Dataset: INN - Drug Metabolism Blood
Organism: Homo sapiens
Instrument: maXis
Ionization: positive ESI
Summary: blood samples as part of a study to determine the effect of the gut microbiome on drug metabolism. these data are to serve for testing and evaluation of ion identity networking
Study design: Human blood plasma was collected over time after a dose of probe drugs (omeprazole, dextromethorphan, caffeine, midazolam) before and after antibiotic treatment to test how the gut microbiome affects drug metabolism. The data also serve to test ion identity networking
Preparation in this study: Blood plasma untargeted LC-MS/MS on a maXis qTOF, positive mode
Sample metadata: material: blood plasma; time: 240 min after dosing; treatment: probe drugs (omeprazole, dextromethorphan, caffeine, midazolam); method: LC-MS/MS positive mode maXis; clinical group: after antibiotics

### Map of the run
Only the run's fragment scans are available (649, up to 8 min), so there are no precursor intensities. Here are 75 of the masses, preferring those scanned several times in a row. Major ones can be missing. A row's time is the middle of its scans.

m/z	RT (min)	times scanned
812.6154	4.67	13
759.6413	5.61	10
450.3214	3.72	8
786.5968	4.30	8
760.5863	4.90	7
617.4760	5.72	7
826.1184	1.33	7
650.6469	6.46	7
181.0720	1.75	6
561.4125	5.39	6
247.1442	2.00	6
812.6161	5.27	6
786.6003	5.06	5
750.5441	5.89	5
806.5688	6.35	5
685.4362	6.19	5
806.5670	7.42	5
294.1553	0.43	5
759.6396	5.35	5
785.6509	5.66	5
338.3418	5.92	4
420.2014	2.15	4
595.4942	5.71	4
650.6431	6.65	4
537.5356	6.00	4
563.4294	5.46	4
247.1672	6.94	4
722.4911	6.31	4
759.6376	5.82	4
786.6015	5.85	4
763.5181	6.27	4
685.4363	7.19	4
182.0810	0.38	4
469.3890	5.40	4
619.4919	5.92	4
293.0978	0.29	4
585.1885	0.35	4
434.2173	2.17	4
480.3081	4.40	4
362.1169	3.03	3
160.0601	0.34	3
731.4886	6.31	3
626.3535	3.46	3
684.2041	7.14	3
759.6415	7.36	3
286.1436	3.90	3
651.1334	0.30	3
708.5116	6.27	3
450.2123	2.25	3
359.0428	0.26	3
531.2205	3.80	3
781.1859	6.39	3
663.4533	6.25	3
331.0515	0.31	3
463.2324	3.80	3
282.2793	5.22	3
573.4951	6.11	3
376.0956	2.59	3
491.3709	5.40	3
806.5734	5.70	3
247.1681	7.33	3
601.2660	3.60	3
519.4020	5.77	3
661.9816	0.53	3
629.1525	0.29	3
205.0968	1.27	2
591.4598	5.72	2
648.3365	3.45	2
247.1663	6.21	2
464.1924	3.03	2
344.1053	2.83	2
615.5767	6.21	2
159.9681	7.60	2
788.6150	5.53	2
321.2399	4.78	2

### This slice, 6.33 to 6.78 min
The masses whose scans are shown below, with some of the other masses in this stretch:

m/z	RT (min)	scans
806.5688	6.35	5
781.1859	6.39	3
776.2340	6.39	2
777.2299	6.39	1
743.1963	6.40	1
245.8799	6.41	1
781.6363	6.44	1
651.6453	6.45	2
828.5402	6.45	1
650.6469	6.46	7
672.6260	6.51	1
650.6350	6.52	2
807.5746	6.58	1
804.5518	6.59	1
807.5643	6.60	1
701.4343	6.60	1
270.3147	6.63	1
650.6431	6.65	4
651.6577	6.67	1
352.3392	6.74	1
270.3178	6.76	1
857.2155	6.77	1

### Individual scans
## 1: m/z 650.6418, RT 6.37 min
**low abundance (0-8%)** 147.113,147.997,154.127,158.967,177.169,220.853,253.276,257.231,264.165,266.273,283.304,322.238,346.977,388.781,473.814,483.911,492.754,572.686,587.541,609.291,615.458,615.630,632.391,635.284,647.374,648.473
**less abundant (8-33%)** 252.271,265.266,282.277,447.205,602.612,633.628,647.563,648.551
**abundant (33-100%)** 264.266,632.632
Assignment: Fragments are those of a ceramide. Mass fits Cer 18:1;O2/24:0, C42H83NO3, as [M+H]+.
Assigned peaks: 632.632 C42H82NO2+; 282.277 C18H36NO+; 264.266 C18H34N+; 252.271 C17H34N+

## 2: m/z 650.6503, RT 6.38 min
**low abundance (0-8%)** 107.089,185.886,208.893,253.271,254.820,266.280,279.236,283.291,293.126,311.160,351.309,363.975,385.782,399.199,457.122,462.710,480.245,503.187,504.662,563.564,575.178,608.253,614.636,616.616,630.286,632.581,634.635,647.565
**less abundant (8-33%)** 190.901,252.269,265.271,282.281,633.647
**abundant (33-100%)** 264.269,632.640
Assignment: Probably Cer 42:1;O2, C42H83NO3, as [M+H]+. Estimated probability 0.74.
Assigned peaks: 632.640 C42H82NO2+; 282.281 C18H36NO+; 264.269 C18H34N+; 252.269 C17H34N+

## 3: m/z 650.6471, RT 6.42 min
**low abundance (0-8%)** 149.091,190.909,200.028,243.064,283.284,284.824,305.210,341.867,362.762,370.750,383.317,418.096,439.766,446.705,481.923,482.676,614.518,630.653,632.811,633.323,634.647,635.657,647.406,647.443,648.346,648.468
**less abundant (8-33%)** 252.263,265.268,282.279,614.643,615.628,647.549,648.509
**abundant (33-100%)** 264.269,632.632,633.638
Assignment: Fragments are those of a ceramide. Mass fits Cer 18:1;O2/24:0, C42H83NO3, as [M+H]+.
Assigned peaks: 632.632 C42H82NO2+; 282.279 C18H36NO+; 264.269 C18H34N+

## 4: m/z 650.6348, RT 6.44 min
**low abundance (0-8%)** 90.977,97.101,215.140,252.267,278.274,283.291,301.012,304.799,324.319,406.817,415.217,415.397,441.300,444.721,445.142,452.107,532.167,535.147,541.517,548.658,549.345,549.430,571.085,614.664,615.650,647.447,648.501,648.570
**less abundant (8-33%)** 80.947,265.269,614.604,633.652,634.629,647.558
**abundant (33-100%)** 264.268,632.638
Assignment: Best ion formula, uncertain: C42H82NO3+. What was isolated is the M+2 isotope of that ion.

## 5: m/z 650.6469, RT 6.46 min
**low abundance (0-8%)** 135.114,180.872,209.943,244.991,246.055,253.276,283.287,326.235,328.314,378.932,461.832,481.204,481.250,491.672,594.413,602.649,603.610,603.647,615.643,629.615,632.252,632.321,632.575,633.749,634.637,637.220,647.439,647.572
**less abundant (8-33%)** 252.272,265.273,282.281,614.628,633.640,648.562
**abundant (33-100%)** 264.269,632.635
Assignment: [M+H]+ of Cer 18:1;O2/24:0, C42H83NO3 (rule-based lipid annotation).
Assigned peaks: 632.635 C42H82NO2+; 614.628 C42H80NO+; 603.610 C41H79O2+; 282.281 C18H36NO+; 264.269 C18H34N+

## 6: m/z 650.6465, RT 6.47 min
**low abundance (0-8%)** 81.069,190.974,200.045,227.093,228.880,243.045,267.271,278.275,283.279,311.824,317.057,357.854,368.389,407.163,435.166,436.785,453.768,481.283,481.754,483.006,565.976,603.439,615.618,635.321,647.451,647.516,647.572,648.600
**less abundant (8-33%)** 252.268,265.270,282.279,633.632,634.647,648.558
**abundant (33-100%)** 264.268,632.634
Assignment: [M+H]+ of Cer 18:1;O2/24:0, C42H83NO3 (rule-based lipid annotation). Double-bond positions are not determined.
Assigned peaks: 632.634 C42H82NO2+; 282.279 C18H36NO+; 264.268 C18H34N+; 252.268 C17H34N+

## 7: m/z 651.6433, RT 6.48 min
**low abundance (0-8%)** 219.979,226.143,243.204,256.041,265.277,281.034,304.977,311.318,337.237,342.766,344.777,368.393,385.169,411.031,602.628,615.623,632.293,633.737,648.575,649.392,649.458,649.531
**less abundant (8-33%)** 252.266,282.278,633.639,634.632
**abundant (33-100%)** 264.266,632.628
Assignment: Tentatively the lipid Cer 42:1;O2 (C42H83NO3, [M+H]+). What was isolated is the M+1 isotope of that ion. Estimated probability 0.66.

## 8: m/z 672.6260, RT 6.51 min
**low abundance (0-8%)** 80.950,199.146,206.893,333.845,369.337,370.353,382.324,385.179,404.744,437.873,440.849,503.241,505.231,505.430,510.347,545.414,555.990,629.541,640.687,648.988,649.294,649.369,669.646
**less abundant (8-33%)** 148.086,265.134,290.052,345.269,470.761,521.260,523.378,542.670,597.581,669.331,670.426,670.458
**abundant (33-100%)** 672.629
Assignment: Comes out with scan 1, and together they fit one molecule, C42H83NO3, as [M+H]+ there and [M+Na]+ here. The ion is then C42H83NNaO3+.

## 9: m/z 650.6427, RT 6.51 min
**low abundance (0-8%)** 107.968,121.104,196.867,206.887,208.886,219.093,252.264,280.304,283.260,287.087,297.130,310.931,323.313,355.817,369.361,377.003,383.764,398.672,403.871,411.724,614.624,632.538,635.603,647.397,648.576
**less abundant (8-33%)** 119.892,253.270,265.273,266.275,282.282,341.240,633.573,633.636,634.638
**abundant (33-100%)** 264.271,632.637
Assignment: [M+H]+ of Cer 18:1;O2/24:0, C42H83NO3 (rule-based lipid annotation). Double-bond positions are not determined.
Assigned peaks: 632.637 C42H82NO2+; 614.624 C42H80NO+; 283.260 C18H35O2+; 282.282 C18H36NO+; 264.271 C18H34N+

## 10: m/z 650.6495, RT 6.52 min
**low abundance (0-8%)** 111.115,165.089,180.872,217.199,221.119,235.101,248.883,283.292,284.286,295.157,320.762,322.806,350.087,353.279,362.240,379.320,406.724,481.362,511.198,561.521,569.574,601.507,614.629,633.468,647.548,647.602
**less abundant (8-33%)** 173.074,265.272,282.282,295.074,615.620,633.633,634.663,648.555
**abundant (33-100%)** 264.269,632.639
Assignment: Probably Cer 42:1;O2, C42H83NO3, as [M+H]+. Estimated probability 0.74.
Assigned peaks: 632.639 C42H82NO2+; 614.629 C42H80NO+; 282.282 C18H36NO+; 264.269 C18H34N+; 111.115 C8H15+

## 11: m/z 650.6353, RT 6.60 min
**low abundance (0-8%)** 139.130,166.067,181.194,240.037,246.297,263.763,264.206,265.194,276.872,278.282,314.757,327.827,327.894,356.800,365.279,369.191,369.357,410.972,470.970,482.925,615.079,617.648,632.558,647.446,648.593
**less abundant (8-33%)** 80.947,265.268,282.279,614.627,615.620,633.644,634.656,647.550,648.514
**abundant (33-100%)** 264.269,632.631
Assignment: Best ion formula, uncertain: C42H82NO3+. What was isolated is the M+2 isotope of that ion.

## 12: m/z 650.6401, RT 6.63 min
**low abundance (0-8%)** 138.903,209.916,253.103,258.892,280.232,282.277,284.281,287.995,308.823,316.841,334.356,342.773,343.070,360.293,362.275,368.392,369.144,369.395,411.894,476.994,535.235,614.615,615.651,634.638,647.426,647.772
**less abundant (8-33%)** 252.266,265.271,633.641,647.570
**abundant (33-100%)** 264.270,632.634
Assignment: C42H84NO3+; most likely C42H83NO3 as [M+H]+. No structure assigned. Estimated probability 0.91. Class: Sphingolipids.
Assigned peaks: 632.634 C42H82NO2+; 368.392 C24H50NO+; 282.277 C18H36NO+; 264.270 C18H34N+; 252.266 C17H34N+

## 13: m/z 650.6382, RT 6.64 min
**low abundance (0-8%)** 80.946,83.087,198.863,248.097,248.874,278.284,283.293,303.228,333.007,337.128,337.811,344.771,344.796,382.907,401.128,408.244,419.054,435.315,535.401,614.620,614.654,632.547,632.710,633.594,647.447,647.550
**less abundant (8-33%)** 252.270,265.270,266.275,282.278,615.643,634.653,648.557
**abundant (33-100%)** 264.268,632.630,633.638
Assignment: Tentatively the lipid Cer 42:1;O2 (C42H83NO3, [M+H]+). Estimated probability 0.56.
Assigned peaks: 632.630 C42H82NO2+; 614.620 C42H80NO+; 282.278 C18H36NO+; 278.284 C19H36N+; 264.268 C18H34N+; 252.270 C17H34N+; 83.087 C6H11+

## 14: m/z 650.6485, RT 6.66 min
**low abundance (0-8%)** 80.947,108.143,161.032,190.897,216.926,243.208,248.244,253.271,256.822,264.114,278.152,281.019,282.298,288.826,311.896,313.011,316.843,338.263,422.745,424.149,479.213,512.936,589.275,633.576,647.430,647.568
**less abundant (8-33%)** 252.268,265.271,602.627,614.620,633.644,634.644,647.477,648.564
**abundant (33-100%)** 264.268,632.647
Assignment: Probably Cer 42:1;O2, C42H83NO3, as [M+H]+. Estimated probability 0.74.
Assigned peaks: 614.620 C42H80NO+; 602.627 C41H80NO+; 264.268 C18H34N+; 252.268 C17H34N+

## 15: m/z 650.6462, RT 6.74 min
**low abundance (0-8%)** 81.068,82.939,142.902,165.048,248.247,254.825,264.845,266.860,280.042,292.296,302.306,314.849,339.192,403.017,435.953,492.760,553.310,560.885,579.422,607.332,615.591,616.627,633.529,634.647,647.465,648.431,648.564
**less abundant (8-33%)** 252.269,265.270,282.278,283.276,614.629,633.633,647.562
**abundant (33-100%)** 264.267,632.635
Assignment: Fragments are those of a ceramide. Mass fits Cer 18:1;O2/24:0, C42H83NO3, as [M+H]+. Double-bond positions are not determined.
Assigned peaks: 632.635 C42H82NO2+; 614.629 C42H80NO+; 302.306 C18H40NO2+; 282.278 C18H36NO+; 264.267 C18H34N+; 252.269 C17H34N+

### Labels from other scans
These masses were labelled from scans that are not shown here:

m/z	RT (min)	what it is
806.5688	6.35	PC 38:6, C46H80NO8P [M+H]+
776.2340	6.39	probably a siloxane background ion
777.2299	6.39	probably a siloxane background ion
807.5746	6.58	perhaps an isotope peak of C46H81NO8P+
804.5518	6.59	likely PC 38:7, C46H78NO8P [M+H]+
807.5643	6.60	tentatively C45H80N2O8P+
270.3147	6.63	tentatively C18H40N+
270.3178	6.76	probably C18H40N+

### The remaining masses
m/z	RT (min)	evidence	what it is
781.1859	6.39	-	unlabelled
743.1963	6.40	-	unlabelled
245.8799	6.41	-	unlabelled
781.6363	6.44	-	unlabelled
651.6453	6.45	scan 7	perhaps an isotope peak of C42H84NO3+
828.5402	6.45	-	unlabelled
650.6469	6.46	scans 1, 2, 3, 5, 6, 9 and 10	Cer 18:1;O2/24:0, C42H83NO3 [M+H]+
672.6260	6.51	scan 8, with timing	probably [M+Na]+ of the molecule that gives 650.6469 (Cer 18:1;O2/24:0)
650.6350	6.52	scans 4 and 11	perhaps an isotope peak of C42H82NO3+
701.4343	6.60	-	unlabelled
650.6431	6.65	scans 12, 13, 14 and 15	likely Cer 42:1;O2, C42H83NO3 [M+H]+
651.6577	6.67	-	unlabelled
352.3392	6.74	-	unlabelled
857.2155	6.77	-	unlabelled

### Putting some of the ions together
- At 6.46 min, 2 masses probably come from one molecule, Cer 18:1;O2/24:0 (C42H83NO3): 650.6469 [M+H]+ and 672.6260 [M+Na]+.